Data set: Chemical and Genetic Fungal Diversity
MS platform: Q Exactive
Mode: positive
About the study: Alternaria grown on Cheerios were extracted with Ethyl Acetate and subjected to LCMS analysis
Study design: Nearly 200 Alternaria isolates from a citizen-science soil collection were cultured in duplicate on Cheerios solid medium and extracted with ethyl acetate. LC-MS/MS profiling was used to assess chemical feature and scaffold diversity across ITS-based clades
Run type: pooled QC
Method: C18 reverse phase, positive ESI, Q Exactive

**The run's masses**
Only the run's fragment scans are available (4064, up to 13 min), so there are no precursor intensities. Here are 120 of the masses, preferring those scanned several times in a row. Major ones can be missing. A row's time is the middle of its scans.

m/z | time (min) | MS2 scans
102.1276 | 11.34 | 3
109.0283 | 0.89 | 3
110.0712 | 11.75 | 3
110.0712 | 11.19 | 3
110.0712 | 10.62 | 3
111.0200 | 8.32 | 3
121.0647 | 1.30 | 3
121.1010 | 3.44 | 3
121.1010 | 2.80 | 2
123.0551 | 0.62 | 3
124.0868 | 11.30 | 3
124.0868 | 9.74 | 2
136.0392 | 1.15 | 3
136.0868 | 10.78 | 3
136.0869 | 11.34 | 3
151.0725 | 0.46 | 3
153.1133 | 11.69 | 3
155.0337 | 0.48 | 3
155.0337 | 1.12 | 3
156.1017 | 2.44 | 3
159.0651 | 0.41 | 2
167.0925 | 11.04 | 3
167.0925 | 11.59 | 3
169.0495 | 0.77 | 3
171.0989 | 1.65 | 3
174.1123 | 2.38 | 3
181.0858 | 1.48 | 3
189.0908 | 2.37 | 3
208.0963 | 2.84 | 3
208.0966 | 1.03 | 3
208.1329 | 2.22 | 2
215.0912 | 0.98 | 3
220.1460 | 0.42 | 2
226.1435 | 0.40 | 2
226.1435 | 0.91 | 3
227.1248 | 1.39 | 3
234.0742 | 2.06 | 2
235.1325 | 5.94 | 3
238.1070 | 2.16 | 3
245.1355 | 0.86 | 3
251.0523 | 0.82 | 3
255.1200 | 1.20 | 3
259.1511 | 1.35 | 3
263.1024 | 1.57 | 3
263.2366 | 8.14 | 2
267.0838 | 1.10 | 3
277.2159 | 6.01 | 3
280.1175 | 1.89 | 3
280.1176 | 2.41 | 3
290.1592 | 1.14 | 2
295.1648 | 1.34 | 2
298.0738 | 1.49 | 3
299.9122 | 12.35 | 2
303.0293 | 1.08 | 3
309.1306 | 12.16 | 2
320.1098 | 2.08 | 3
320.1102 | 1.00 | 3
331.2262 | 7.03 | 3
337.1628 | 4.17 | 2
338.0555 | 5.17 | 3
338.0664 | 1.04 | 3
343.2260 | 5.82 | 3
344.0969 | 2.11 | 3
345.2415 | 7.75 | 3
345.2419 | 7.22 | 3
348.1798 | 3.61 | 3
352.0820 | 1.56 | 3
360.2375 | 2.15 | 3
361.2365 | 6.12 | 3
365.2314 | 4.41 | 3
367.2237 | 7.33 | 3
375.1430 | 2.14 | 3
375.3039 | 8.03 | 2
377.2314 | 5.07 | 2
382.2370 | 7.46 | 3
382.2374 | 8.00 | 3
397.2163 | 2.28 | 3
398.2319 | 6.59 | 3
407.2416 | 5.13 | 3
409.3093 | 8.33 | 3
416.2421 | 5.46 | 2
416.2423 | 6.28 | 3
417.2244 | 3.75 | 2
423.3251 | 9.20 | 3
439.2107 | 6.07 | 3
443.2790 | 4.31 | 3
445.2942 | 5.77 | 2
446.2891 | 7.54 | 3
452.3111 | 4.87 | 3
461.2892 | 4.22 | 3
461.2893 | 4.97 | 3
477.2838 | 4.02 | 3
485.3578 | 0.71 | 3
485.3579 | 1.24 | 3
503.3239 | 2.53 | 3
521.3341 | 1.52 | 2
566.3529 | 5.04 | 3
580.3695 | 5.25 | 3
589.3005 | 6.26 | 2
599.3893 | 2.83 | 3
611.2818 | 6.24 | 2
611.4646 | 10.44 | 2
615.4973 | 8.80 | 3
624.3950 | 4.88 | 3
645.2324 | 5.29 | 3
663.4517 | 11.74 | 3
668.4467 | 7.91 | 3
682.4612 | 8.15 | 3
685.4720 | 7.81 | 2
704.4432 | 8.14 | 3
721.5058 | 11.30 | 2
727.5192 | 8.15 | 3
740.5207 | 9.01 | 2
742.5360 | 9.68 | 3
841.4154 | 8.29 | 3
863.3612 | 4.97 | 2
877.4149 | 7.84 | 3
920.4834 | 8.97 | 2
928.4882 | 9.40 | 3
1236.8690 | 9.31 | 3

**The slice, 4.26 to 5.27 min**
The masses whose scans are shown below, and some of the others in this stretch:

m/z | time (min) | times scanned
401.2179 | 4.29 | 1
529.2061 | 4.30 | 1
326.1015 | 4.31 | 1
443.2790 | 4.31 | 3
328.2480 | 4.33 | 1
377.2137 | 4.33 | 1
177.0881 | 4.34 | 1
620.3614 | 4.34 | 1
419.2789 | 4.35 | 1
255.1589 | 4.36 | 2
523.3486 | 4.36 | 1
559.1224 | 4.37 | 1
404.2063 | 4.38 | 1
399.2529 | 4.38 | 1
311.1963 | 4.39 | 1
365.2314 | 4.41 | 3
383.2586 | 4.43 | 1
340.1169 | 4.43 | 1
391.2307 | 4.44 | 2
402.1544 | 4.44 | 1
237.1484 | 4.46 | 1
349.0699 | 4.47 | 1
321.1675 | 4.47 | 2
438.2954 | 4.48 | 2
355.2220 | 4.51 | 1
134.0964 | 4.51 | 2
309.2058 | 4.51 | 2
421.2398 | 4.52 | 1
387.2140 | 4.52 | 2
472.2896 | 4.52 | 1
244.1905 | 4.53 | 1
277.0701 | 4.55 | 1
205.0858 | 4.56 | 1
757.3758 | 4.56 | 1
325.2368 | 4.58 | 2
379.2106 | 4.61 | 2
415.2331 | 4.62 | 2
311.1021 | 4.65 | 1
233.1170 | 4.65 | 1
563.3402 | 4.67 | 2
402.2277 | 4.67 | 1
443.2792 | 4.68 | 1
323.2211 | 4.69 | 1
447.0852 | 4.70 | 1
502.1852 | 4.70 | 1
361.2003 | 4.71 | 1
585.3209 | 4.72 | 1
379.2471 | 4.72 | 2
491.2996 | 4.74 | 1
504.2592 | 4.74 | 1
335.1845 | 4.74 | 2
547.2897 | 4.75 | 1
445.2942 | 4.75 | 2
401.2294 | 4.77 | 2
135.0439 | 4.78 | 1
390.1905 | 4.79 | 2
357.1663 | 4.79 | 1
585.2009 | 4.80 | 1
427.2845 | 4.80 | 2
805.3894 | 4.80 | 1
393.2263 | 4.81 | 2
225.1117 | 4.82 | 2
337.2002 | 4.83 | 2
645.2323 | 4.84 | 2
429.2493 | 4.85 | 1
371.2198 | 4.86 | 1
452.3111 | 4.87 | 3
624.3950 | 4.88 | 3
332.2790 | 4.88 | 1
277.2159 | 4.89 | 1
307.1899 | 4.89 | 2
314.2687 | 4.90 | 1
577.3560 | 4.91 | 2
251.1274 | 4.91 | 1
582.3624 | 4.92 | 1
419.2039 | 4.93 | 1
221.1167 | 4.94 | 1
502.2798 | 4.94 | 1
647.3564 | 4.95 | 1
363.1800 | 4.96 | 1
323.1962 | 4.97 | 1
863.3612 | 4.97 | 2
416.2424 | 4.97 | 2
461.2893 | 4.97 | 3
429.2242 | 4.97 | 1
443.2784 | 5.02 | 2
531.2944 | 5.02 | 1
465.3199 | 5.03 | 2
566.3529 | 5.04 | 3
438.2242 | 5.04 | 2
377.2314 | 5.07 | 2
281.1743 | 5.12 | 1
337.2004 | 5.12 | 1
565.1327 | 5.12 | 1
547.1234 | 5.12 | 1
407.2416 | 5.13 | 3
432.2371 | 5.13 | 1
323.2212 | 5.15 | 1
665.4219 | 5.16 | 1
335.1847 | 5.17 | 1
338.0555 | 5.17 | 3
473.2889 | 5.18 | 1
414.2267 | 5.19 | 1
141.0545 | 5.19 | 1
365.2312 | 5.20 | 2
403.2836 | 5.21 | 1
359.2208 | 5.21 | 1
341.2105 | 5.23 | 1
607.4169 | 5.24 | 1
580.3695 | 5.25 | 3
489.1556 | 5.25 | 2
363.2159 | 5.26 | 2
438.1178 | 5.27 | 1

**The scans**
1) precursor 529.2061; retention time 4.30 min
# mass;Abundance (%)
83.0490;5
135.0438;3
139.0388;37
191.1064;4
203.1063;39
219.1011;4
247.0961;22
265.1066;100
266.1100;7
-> Ion formula C28H33O10+; adduct and structure open. (p = 0.99).
Peaks: 83.0490 = C5H7O+; 139.0388 = C7H7O3+; 191.1064 = C12H15O2+; 203.1063 = C13H15O2+; 247.0961 = C14H15O4+; 265.1066 = C14H17O5+

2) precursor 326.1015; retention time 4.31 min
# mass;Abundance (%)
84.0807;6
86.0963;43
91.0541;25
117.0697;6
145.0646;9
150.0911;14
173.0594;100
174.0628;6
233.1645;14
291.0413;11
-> Ion formula C18H16NO5+; adduct and structure open. (p = 1.00). Class: Benzene and substituted derivatives.
Peaks: 91.0541 = C7H7+; 117.0697 = C9H9+; 145.0646 = C10H9O+; 173.0594 = C11H9O2+

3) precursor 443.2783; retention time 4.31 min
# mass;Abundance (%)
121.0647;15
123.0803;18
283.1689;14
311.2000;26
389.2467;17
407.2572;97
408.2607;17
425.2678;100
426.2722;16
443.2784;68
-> Level 4: C27H39O5+.
Peaks: 121.0647 = C8H9O+; 123.0803 = C8H11O+; 283.1689 = C19H23O2+; 311.2000 = C21H27O2+; 389.2467 = C27H33O2+ (3 H2O lost); 407.2572 = C27H35O3+ (2 H2O lost); 425.2678 = C27H37O4+ (H2O lost); 443.2784 = C27H39O5+ precursor

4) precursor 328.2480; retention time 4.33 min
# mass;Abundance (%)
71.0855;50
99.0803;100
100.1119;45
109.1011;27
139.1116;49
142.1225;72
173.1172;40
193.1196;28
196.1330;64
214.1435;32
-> Ion formula C18H34NO4+; adduct and structure open. (p = 0.99).
Peaks: 71.0855 = C5H11+; 99.0803 = C6H11O+; 100.1119 = C6H14N+; 109.1011 = C8H13+; 139.1116 = C9H15O+; 142.1225 = C8H16NO+; 173.1172 = C9H17O3+; 196.1330 = C11H18NO2+; 214.1435 = C11H20NO3+

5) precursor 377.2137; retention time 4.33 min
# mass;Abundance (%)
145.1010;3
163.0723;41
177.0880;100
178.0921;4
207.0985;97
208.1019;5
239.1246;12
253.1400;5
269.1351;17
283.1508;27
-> [M+H]+ of C14H28N6O6; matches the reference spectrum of COCN(CO)c1nc(N(COC)COC)nc(N(COC)COC)n1. No standard was run, so an isomer is possible.
Peaks: 163.0723 = C6H7N6+; 177.0880 = C7H9N6+; 207.0985 = C8H11N6O+; 253.1400 = C9H21N2O6+; 283.1508 = C11H19N6O3+

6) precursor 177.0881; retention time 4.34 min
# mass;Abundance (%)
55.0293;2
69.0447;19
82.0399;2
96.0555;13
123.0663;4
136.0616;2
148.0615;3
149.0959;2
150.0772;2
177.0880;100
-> Ion formula C7H9N6+; adduct and structure open. (p = 0.99).
Peaks: 55.0293 = C2H3N2+; 69.0447 = C3H5N2+; 82.0399 = C3H4N3+ (C4H5N3 lost); 96.0555 = C4H6N3+ (C3H3N3 lost); 123.0663 = C5H7N4+ (C2H2N2 lost); 136.0616 = C5H6N5+ (C2H3N lost); 148.0615 = C6H6N5+ (CH3N lost); 150.0772 = C6H8N5+ (HCN lost); 177.0880 = C7H9N6+ precursor

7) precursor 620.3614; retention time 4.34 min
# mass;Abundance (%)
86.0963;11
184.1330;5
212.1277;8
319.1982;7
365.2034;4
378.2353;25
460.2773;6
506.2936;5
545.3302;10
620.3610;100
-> C29H51N5NaO8+; most likely C29H51N5O8 as [M+Na]+. No structure assigned. (p = 0.94). Class: Carboxylic acids and derivatives.
Peaks: 86.0963 = C5H12N+; 184.1330 = C10H18NO2+; 212.1277 = C11H18NO3+; 506.2936 = C23H41N5NaO6+; 545.3302 = C27H46N4NaO6+ (C2H5NO2 lost); 620.3610 = C29H51N5NaO8+ precursor

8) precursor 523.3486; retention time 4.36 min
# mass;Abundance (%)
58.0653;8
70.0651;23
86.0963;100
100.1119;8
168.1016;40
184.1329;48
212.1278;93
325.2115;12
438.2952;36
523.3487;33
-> C27H47N4O6+; most likely C27H46N4O6 as [M+H]+. No structure assigned. (p = 0.97).
Peaks: 58.0653 = C3H8N+; 70.0651 = C4H8N+; 86.0963 = C5H12N+; 100.1119 = C6H14N+; 168.1016 = C9H14NO2+; 184.1329 = C10H18NO2+; 212.1278 = C11H18NO3+; 325.2115 = C17H29N2O4+; 438.2952 = C23H40N3O5+ (C4H7NO lost); 523.3487 = C27H47N4O6+ precursor

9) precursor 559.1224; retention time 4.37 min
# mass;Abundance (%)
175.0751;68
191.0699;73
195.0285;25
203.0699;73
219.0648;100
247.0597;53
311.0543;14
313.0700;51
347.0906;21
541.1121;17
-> C30H23O11+; most likely C30H22O11 as [M+H]+. No structure assigned. (p = 0.89).
Peaks: 175.0751 = C11H11O2+; 191.0699 = C11H11O3+; 195.0285 = C9H7O5+; 203.0699 = C12H11O3+; 219.0648 = C12H11O4+; 247.0597 = C13H11O5+; 311.0543 = C17H11O6+; 313.0700 = C17H13O6+; 347.0906 = C21H15O5+; 541.1121 = C30H21O10+ (H2O lost)

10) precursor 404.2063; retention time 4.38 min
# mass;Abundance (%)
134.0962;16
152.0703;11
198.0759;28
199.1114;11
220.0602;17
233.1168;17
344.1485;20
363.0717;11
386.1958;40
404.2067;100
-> C22H30NO6+; most likely C22H29NO6 as [M+H]+. No structure assigned. (p = 0.94).
Peaks: 134.0962 = C9H12N+; 152.0703 = C8H10NO2+; 198.0759 = C9H12NO4+; 199.1114 = C14H15O+; 220.0602 = C11H10NO4+; 233.1168 = C14H17O3+; 344.1485 = C19H22NO5+ (C3H8O lost); 386.1958 = C22H28NO5+ (H2O lost); 404.2067 = C22H30NO6+ precursor

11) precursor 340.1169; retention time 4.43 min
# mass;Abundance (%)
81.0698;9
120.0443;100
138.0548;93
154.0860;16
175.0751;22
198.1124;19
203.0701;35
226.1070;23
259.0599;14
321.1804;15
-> C19H18NO5+; most likely C19H17NO5 as [M+H]+. No structure assigned. (p = 0.94).
Peaks: 81.0698 = C6H9+; 120.0443 = C7H6NO+; 138.0548 = C7H8NO2+; 154.0860 = C8H12NO2+; 175.0751 = C11H11O2+; 203.0701 = C12H11O3+; 259.0599 = C14H11O5+ (C5H7N lost)

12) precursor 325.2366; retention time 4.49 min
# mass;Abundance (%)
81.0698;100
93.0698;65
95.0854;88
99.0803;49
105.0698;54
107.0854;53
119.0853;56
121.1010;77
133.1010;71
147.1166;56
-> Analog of Dihydrotestosterone (CC12CCC3C(CCC4CC(=O)CCC43C)C1CCC2O); mass difference +34.0055, +H2O2. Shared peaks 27, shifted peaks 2. Ion C19H33O4+, neutral C19H32O4. The link is tentative.
Peaks: 81.0698 = C6H9+; 93.0698 = C7H9+; 95.0854 = C7H11+; 99.0803 = C6H11O+; 105.0698 = C8H9+; 107.0854 = C8H11+; 119.0853 = C9H11+; 121.1010 = C9H13+; 133.1010 = C10H13+; 147.1166 = C11H15+

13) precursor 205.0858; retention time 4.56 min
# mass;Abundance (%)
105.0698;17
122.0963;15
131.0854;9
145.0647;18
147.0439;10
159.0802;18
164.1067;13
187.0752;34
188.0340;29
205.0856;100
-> C12H13O3+; most likely C12H12O3 as [M+H]+. No structure assigned. (p = 0.84).
Peaks: 105.0698 = C8H9+; 131.0854 = C10H11+ (C2H2O3 lost); 145.0647 = C10H9O+ (C2H4O2 lost); 147.0439 = C9H7O2+ (C3H6O lost); 159.0802 = C11H11O+ (CH2O2 lost); 187.0752 = C12H11O2+ (H2O lost); 205.0856 = C12H13O3+ precursor

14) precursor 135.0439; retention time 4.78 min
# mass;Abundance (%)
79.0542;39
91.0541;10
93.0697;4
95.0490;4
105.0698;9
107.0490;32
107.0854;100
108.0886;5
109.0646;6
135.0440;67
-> Ion formula C8H7O2+; adduct and structure open.

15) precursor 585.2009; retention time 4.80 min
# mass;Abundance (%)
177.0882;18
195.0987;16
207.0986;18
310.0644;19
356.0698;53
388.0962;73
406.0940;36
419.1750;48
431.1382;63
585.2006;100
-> Formula only (level 4): C26H26F2N8O6, [M+H]+.
Peaks: 177.0882 = C7H9N6+; 585.2006 = C26H27F2N8O6+ precursor

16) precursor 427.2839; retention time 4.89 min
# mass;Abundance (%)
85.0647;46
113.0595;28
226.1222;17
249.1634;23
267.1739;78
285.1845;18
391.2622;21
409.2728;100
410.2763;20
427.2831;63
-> Ion formula C27H39O4+; adduct and structure open. (p = 0.99).
Peaks: 85.0647 = C5H9O+; 113.0595 = C6H9O2+; 249.1634 = C19H21+; 267.1739 = C19H23O+; 285.1845 = C19H25O2+; 391.2622 = C27H35O2+ (2 H2O lost); 409.2728 = C27H37O3+ (H2O lost); 427.2831 = C27H39O4+ precursor

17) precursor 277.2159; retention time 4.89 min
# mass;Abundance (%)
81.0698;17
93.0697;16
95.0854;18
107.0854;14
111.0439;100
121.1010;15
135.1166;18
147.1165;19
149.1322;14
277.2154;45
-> Ion formula C18H29O2+; adduct and structure open. May be an in-source fragment. (p = 1.00).
Peaks: 81.0698 = C6H9+; 93.0697 = C7H9+; 95.0854 = C7H11+; 107.0854 = C8H11+; 111.0439 = C6H7O2+; 121.1010 = C9H13+; 135.1166 = C10H15+; 147.1165 = C11H15+; 149.1322 = C11H17+; 277.2154 = C18H29O2+ precursor

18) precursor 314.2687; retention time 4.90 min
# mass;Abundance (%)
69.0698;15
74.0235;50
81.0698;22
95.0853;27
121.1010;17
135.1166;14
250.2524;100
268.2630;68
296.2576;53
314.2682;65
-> Ion formula C18H36NO3+; adduct and structure open. (p = 1.00).
Peaks: 69.0698 = C5H9+; 74.0235 = C2H4NO2+; 81.0698 = C6H9+; 95.0853 = C7H11+; 121.1010 = C9H13+; 135.1166 = C10H15+; 250.2524 = C17H32N+ (CH2O2 + H2O lost); 268.2630 = C17H34NO+ (CH2O2 lost); 296.2576 = C18H34NO2+ (H2O lost); 314.2682 = C18H36NO3+ precursor

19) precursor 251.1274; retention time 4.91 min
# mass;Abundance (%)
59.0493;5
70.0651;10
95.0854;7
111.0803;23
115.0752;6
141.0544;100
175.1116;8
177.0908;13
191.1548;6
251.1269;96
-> C14H19O4+; most likely C14H18O4 as [M+H]+. No structure assigned. (p = 0.89).
Peaks: 59.0493 = C3H7O+; 95.0854 = C7H11+; 111.0803 = C7H11O+; 115.0752 = C6H11O2+; 141.0544 = C7H9O3+; 175.1116 = C12H15O+ (C2H4O3 lost); 177.0908 = C11H13O2+ (C3H6O2 lost); 251.1269 = C14H19O4+ precursor

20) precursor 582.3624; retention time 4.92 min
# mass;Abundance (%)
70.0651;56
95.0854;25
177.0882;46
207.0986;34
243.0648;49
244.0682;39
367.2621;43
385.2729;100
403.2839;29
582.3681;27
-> Ion formula C31H52NO9+; adduct and structure open. (p = 0.93).
Peaks: 95.0854 = C7H11+; 243.0648 = C14H11O4+; 385.2729 = C25H37O3+; 403.2839 = C25H39O4+; 582.3681 = C31H52NO9+ precursor

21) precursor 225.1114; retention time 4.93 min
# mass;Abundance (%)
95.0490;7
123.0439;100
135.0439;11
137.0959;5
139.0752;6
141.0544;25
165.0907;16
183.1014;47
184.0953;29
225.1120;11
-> C12H17O4+; most likely C12H16O4 as [M+H]+. No structure assigned. (p = 0.97).
Peaks: 95.0490 = C6H7O+; 123.0439 = C7H7O2+; 135.0439 = C8H7O2+ (C4H10O2 lost); 137.0959 = C9H13O+ (C3H4O3 lost); 139.0752 = C8H11O2+ (C4H6O2 lost); 141.0544 = C7H9O3+ (C5H8O lost); 165.0907 = C10H13O2+ (C2H4O2 lost); 183.1014 = C10H15O3+ (C2H2O lost); 225.1120 = C12H17O4+ precursor

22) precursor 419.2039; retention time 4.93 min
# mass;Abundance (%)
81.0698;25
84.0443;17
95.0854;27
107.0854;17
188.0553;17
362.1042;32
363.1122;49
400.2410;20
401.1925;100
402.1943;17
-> C21H32NaO7+; most likely C21H32O7 as [M+Na]+. No structure assigned. (p = 0.94).
Peaks: 81.0698 = C6H9+; 95.0854 = C7H11+; 107.0854 = C8H11+; 401.1925 = C21H30NaO6+ (H2O lost)

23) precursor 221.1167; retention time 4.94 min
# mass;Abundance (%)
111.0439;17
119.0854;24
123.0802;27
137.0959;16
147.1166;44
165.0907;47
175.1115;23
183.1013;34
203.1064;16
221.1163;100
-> Ion formula C13H17O3+; adduct and structure open. (p = 1.00).
Peaks: 111.0439 = C6H7O2+; 119.0854 = C9H11+; 123.0802 = C8H11O+ (C5H6O2 lost); 137.0959 = C9H13O+ (C4H4O2 lost); 147.1166 = C11H15+ (C2H2O3 lost); 165.0907 = C10H13O2+ (C3H4O lost); 175.1115 = C12H15O+ (CH2O2 lost); 183.1013 = C10H15O3+ (C3H2 lost); 203.1064 = C13H15O2+ (H2O lost); 221.1163 = C13H17O3+ precursor

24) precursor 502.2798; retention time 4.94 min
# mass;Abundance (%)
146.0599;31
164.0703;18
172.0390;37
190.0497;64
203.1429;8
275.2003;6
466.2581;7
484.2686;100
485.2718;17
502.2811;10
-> Ion formula C28H40NO7+; adduct and structure open. (p = 0.97).
Peaks: 146.0599 = C9H8NO+; 164.0703 = C9H10NO2+; 172.0390 = C10H6NO2+; 190.0497 = C10H8NO3+; 203.1429 = C14H19O+; 275.2003 = C18H27O2+; 466.2581 = C28H36NO5+ (2 H2O lost); 484.2686 = C28H38NO6+ (H2O lost); 502.2811 = C28H40NO7+ precursor

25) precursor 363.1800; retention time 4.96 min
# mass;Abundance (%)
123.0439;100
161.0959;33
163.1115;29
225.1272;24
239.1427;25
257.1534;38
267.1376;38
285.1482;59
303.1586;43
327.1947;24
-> C20H27O6+; most likely C20H26O6 as [M+H]+. No structure assigned. (p = 0.95).
Peaks: 123.0439 = C7H7O2+; 161.0959 = C11H13O+; 163.1115 = C11H15O+; 225.1272 = C16H17O+; 239.1427 = C17H19O+; 257.1534 = C17H21O2+; 267.1376 = C18H19O2+; 285.1482 = C18H21O3+ (C2H6O3 lost); 303.1586 = C18H23O4+ (C2H4O2 lost)

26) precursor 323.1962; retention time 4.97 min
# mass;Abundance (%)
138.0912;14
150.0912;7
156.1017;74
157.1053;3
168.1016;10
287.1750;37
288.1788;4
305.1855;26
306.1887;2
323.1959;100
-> Tentative composition C17H27N2O4+. (p = 0.82).
Peaks: 138.0912 = C8H12NO+; 150.0912 = C9H12NO+; 156.1017 = C8H14NO2+; 168.1016 = C9H14NO2+; 287.1750 = C17H23N2O2+ (2 H2O lost); 305.1855 = C17H25N2O3+ (H2O lost); 323.1959 = C17H27N2O4+ precursor

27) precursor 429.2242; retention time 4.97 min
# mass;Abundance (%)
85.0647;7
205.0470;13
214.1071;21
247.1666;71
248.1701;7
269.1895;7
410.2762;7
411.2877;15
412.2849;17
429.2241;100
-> C23H34NaO6+; most likely C23H34O6 as [M+Na]+. No structure assigned. (p = 0.92).
Peaks: 85.0647 = C5H9O+; 205.0470 = C9H10NaO4+; 247.1666 = C14H24NaO2+; 269.1895 = C19H25O+; 429.2241 = C23H34NaO6+ precursor

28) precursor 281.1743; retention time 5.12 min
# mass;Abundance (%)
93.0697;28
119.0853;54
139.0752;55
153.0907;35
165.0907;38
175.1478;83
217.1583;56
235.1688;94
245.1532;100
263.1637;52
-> C16H25O4+; most likely C16H24O4 as [M+H]+. No structure assigned. (p = 0.97).
Possible structures for C16H24O4 [M+H]+ (probability): CC1CCCC=CC2CC(O)CC2C(O)C=CC(=O)O1 (0.24); CC12CCC3C(C)(C(=O)O)CCCC3(C)C1CC(=O)O2 (0.03); something else (0.73)
Peaks: 93.0697 = C7H9+; 119.0853 = C9H11+; 139.0752 = C8H11O2+; 153.0907 = C9H13O2+; 165.0907 = C10H13O2+; 175.1478 = C13H19+; 217.1583 = C15H21O+ (CH2O2 + H2O lost); 235.1688 = C15H23O2+ (CH2O2 lost); 245.1532 = C16H21O2+ (2 H2O lost); 263.1637 = C16H23O3+ (H2O lost)

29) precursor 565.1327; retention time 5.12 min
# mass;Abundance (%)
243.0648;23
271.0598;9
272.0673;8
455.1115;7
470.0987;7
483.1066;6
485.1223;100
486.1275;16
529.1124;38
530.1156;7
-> C29H25O12+; most likely C29H24O12 as [M+H]+. No structure assigned. (p = 0.99).
Possible structures for C29H24O12 [M+H]+ (probability): COc1cc(O)c(C(=O)O)c(-c2c(C)cc(O)c(O)c2-c2c(O)c(O)cc(C)c2-c2cc(O)cc(O)c2C(=O)O)c1 (in silico) (0.13); something else (0.87)
Peaks: 243.0648 = C14H11O4+; 271.0598 = C15H11O5+; 455.1115 = C27H19O7+; 483.1066 = C28H19O8+; 485.1223 = C28H21O8+ (CH4O4 lost); 529.1124 = C29H21O10+ (2 H2O lost)

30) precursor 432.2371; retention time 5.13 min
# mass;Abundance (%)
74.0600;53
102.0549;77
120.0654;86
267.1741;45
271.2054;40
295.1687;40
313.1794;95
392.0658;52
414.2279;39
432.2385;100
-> Ion formula C24H34NO6+; adduct and structure open. (p = 0.99).
Peaks: 74.0600 = C3H8NO+; 102.0549 = C4H8NO2+; 120.0654 = C4H10NO3+; 267.1741 = C19H23O+; 271.2054 = C19H27O+; 295.1687 = C20H23O2+; 313.1794 = C20H25O3+; 414.2279 = C24H32NO5+ (H2O lost); 432.2385 = C24H34NO6+ precursor

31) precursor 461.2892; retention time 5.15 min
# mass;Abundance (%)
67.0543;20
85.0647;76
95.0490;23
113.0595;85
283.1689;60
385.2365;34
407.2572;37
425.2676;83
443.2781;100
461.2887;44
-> Ion formula C27H41O6+; adduct and structure open. (p = 1.00).
Peaks: 67.0543 = C5H7+; 85.0647 = C5H9O+; 95.0490 = C6H7O+; 113.0595 = C6H9O2+; 283.1689 = C19H23O2+; 385.2365 = C24H33O4+ (C3H8O2 lost); 407.2572 = C27H35O3+ (3 H2O lost); 425.2676 = C27H37O4+ (2 H2O lost); 443.2781 = C27H39O5+ (H2O lost); 461.2887 = C27H41O6+ precursor

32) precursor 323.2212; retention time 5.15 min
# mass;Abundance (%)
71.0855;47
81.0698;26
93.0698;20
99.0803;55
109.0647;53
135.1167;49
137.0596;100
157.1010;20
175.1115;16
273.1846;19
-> Ion formula C19H31O4+; adduct and structure open. (p = 0.99).
Peaks: 71.0855 = C5H11+; 81.0698 = C6H9+; 93.0698 = C7H9+; 99.0803 = C6H11O+; 109.0647 = C7H9O+; 135.1167 = C10H15+; 137.0596 = C8H9O2+; 157.1010 = C12H13+; 175.1115 = C12H15O+; 273.1846 = C18H25O2+

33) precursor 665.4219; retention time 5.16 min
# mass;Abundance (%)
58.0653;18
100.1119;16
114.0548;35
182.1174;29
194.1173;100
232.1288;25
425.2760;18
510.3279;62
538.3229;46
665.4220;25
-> C33H57N6O8+; most likely C33H56N6O8 as [M+H]+. No structure assigned. (p = 0.97).
Peaks: 58.0653 = C3H8N+; 100.1119 = C6H14N+; 114.0548 = C5H8NO2+; 182.1174 = C10H16NO2+; 194.1173 = C11H16NO2+; 232.1288 = C9H18N3O4+; 425.2760 = C21H37N4O5+; 510.3279 = C25H44N5O6+; 538.3229 = C26H44N5O7+; 665.4220 = C33H57N6O8+ precursor

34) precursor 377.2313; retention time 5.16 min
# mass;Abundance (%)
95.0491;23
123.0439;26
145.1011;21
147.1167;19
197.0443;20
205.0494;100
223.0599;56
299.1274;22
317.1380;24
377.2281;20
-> Ion formula C22H33O5+; adduct and structure open. (p = 1.00).
Peaks: 95.0491 = C6H7O+; 123.0439 = C7H7O2+; 145.1011 = C11H13+; 147.1167 = C11H15+; 197.0443 = C9H9O5+; 205.0494 = C11H9O4+; 223.0599 = C11H11O5+; 377.2281 = C22H33O5+ precursor

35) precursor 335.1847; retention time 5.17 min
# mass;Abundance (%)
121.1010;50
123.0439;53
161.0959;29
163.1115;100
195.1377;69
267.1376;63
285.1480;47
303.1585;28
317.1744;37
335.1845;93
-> Ion formula C19H27O5+; adduct and structure open. (p = 1.00).
Peaks: 121.1010 = C9H13+; 123.0439 = C7H7O2+; 161.0959 = C11H13O+; 163.1115 = C11H15O+; 195.1377 = C12H19O2+; 267.1376 = C18H19O2+; 285.1480 = C18H21O3+; 303.1585 = C18H23O4+ (CH4O lost); 317.1744 = C19H25O4+ (H2O lost); 335.1845 = C19H27O5+ precursor

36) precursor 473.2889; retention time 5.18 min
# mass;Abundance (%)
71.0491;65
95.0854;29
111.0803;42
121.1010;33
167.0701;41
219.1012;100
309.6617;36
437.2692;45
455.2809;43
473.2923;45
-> Ion formula C28H41O6+; adduct and structure open. (p = 0.99).
Peaks: 71.0491 = C4H7O+; 95.0854 = C7H11+; 111.0803 = C7H11O+; 121.1010 = C9H13+; 167.0701 = C9H11O3+; 219.1012 = C13H15O3+; 437.2692 = C28H37O4+ (2 H2O lost); 473.2923 = C28H41O6+ precursor

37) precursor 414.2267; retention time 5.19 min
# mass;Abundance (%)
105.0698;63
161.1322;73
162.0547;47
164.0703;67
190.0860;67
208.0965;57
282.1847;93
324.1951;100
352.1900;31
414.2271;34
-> Ion formula C24H32NO5+; adduct and structure open. (p = 0.99).
Peaks: 105.0698 = C8H9+; 161.1322 = C12H17+; 162.0547 = C9H8NO2+; 164.0703 = C9H10NO2+; 190.0860 = C11H12NO2+; 208.0965 = C11H14NO3+; 282.1847 = C19H24NO+; 324.1951 = C21H26NO2+ (C3H6O3 lost); 352.1900 = C22H26NO3+ (C2H6O2 lost); 414.2271 = C24H32NO5+ precursor

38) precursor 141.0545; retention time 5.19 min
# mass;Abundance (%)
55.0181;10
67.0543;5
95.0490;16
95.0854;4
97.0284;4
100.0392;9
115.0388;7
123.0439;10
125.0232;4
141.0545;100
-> C7H9O3+; most likely C7H8O3 as [M+H]+. No structure assigned. (p = 0.93).
Peaks: 55.0181 = C3H3O+ (C4H6O2 lost); 67.0543 = C5H7+ (C2H2O3 lost); 95.0490 = C6H7O+ (CH2O2 lost); 97.0284 = C5H5O2+ (C2H4O lost); 115.0388 = C5H7O3+ (C2H2 lost); 123.0439 = C7H7O2+ (H2O lost); 125.0232 = C6H5O3+ (CH4 lost); 141.0545 = C7H9O3+ precursor

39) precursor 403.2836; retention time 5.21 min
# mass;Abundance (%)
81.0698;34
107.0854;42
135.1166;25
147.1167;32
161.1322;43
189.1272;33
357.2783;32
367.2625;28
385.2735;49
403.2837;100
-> Ion formula C25H39O4+; adduct and structure open. (p = 1.00).
Peaks: 81.0698 = C6H9+; 107.0854 = C8H11+; 135.1166 = C10H15+; 147.1167 = C11H15+; 161.1322 = C12H17+; 189.1272 = C13H17O+; 357.2783 = C24H37O2+ (CH2O2 lost); 367.2625 = C25H35O2+ (2 H2O lost); 385.2735 = C25H37O3+ (H2O lost); 403.2837 = C25H39O4+ precursor

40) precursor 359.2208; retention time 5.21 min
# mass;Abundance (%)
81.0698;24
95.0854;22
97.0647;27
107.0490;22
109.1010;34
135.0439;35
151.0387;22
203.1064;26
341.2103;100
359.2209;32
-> Ion formula C22H31O4+; adduct and structure open. (p = 1.00).
Peaks: 81.0698 = C6H9+; 95.0854 = C7H11+; 97.0647 = C6H9O+; 107.0490 = C7H7O+; 109.1010 = C8H13+; 135.0439 = C8H7O2+; 151.0387 = C8H7O3+; 203.1064 = C13H15O2+; 341.2103 = C22H29O3+ (H2O lost); 359.2209 = C22H31O4+ precursor

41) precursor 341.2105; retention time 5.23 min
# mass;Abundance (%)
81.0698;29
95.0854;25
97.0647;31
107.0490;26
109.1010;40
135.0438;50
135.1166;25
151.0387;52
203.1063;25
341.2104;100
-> Ion formula C22H29O3+; adduct and structure open. (p = 1.00).
Peaks: 81.0698 = C6H9+; 95.0854 = C7H11+; 97.0647 = C6H9O+; 107.0490 = C7H7O+; 109.1010 = C8H13+; 135.0438 = C8H7O2+; 135.1166 = C10H15+; 151.0387 = C8H7O3+; 203.1063 = C13H15O2+; 341.2104 = C22H29O3+ precursor

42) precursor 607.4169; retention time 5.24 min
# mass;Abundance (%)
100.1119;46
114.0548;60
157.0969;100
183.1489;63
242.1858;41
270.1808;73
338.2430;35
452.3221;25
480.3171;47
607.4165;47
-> C31H55N6O6+; most likely C31H54N6O6 as [M+H]+. No structure assigned. (p = 0.99).
Peaks: 100.1119 = C6H14N+; 114.0548 = C5H8NO2+; 157.0969 = C7H13N2O2+; 183.1489 = C10H19N2O+; 242.1858 = C12H24N3O2+; 270.1808 = C13H24N3O3+; 338.2430 = C18H32N3O3+; 452.3221 = C23H42N5O4+; 480.3171 = C24H42N5O5+; 607.4165 = C31H55N6O6+ precursor

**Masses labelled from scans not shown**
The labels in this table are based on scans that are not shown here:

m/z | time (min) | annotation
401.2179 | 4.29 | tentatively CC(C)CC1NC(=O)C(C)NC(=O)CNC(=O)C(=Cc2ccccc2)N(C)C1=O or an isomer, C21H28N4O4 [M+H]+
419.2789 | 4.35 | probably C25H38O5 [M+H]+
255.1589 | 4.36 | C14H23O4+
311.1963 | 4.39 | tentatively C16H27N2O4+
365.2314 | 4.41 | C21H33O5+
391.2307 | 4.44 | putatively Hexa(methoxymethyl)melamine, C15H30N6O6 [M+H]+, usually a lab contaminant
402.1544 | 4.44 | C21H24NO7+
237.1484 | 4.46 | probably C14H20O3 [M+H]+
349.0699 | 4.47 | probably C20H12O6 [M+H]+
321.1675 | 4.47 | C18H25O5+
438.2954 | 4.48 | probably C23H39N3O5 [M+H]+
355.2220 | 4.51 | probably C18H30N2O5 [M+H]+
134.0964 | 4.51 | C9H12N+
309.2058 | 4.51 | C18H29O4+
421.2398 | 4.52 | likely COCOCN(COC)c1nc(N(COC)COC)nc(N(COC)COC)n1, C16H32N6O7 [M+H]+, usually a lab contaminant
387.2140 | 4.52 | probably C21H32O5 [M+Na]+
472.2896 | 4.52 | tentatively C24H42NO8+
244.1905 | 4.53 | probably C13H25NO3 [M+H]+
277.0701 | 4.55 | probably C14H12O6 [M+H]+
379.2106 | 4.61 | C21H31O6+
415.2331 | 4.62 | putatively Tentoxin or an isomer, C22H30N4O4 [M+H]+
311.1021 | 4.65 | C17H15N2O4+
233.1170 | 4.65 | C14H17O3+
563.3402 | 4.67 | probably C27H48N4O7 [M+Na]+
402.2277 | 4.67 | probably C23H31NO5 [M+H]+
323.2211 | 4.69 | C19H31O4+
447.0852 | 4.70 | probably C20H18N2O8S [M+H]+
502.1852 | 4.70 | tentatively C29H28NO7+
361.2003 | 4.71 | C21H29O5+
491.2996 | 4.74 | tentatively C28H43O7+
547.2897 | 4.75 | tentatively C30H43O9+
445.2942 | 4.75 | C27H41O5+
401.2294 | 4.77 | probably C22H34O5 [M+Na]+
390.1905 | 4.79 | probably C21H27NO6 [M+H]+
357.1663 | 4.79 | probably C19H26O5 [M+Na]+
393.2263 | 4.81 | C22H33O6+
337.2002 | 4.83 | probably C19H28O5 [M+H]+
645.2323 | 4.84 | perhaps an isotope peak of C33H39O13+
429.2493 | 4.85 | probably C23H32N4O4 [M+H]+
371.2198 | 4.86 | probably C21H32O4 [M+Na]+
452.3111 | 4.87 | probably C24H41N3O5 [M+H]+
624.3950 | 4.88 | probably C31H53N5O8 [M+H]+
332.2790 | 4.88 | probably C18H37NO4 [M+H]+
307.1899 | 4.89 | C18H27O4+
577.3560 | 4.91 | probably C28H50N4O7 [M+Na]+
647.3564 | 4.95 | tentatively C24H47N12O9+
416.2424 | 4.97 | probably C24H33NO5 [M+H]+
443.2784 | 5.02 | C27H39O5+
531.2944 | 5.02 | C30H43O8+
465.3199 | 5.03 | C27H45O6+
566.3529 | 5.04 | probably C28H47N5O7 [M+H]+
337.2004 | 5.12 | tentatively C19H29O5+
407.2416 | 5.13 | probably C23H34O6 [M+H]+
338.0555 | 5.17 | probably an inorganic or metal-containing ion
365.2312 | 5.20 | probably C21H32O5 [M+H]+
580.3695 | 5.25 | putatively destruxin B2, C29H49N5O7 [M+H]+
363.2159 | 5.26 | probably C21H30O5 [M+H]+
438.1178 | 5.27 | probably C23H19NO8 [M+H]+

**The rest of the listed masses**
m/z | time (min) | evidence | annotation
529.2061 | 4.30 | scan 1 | C28H33O10+
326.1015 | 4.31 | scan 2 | C18H16NO5+
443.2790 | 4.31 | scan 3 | C27H39O5+
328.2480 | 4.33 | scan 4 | C18H34NO4+
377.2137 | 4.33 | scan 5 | putatively COCN(CO)c1nc(N(COC)COC)nc(N(COC)COC)n1, C14H28N6O6 [M+H]+, usually a lab contaminant
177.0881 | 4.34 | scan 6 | C7H9N6+
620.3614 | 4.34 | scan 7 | probably C29H51N5O8 [M+Na]+
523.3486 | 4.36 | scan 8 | probably C27H46N4O6 [M+H]+
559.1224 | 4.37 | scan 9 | probably C30H22O11 [M+H]+
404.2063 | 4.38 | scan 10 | probably C22H29NO6 [M+H]+
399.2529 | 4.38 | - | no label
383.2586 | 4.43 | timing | probably [M+H-2H2O]+ of the molecule that gives 419.2789 (C25H38O5)
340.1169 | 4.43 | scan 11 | probably C19H17NO5 [M+H]+
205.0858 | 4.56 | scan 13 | probably C12H12O3 [M+H]+
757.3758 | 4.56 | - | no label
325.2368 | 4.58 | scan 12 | C19H33O4+
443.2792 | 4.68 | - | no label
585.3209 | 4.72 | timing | probably [M+2Na-H]+ of the molecule that gives 563.3402 (C27H48N4O7)
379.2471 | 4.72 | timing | probably [M+H]+ of the molecule that gives 401.2294 (C22H34O5)
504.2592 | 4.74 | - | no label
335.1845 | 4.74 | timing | probably [M+H]+ of the molecule that gives 357.1663 (C19H26O5)
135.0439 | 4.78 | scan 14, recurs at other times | probably C8H7O2+ (perhaps background, or a peak's tail)
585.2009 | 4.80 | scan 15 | probably C26H26F2N8O6 [M+H]+
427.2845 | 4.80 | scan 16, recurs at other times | C27H39O4+ (perhaps background, or a peak's tail)
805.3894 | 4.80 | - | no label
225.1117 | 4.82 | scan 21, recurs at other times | probably C12H16O4 [M+H]+ (perhaps background, or a peak's tail)
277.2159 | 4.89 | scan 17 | C18H29O2+
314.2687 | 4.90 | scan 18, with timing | probably [M+H-H2O]+ of the molecule that gives 332.2790 (C18H37NO4)
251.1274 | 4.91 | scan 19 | probably C14H18O4 [M+H]+
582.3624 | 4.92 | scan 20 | C31H52NO9+
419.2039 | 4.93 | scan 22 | probably C21H32O7 [M+Na]+
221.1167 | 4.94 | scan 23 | C13H17O3+
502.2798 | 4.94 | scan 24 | C28H40NO7+
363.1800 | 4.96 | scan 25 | probably C20H26O6 [M+H]+
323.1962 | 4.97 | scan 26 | tentatively C17H27N2O4+
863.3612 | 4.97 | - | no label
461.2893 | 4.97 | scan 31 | C27H41O6+
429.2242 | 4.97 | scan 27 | probably C23H34O6 [M+Na]+
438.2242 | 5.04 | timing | probably [M+Na]+ of the molecule that gives 416.2424 (C24H33NO5)
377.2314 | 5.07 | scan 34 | C22H33O5+
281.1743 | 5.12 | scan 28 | probably C16H24O4 [M+H]+
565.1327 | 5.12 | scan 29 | probably C29H24O12 [M+H]+
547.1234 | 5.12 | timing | probably [M+H-H2O]+ of the molecule that gives 565.1327 (C29H24O12)
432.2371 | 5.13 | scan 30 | C24H34NO6+
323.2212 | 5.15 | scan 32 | C19H31O4+
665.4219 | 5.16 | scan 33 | probably C33H56N6O8 [M+H]+
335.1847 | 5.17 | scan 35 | C19H27O5+
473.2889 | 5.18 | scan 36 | C28H41O6+
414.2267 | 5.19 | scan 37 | C24H32NO5+
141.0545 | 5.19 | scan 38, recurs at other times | probably C7H8O3 [M+H]+ (perhaps background, or a peak's tail)
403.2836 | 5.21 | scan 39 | C25H39O4+
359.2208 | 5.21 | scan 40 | C22H31O4+
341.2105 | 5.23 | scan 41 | C22H29O3+
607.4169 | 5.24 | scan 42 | probably C31H54N6O6 [M+H]+
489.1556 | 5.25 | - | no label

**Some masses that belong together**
- At 4.35 min, 2 masses probably come from one molecule, C25H38O5: 419.2789 [M+H]+ and 383.2586 [M+H-2H2O]+.
- At 4.67 min, 2 masses probably come from one molecule, C27H48N4O7: 563.3402 [M+Na]+ and 585.3209 [M+2Na-H]+.
- At 4.77 min, 2 masses probably come from one molecule, C22H34O5: 401.2294 [M+Na]+ and 379.2471 [M+H]+.
- At 4.79 min, 2 masses probably come from one molecule, C19H26O5: 357.1663 [M+Na]+ and 335.1845 [M+H]+.
- At 4.88 min, 2 masses probably come from one molecule, C18H37NO4: 332.2790 [M+H]+ and 314.2687 [M+H-H2O]+.
- At 4.97 min, 2 masses probably come from one molecule, C24H33NO5: 416.2424 [M+H]+ and 438.2242 [M+Na]+.
- At 5.12 min, 2 masses probably come from one molecule, C29H24O12: 565.1327 [M+H]+ and 547.1234 [M+H-H2O]+.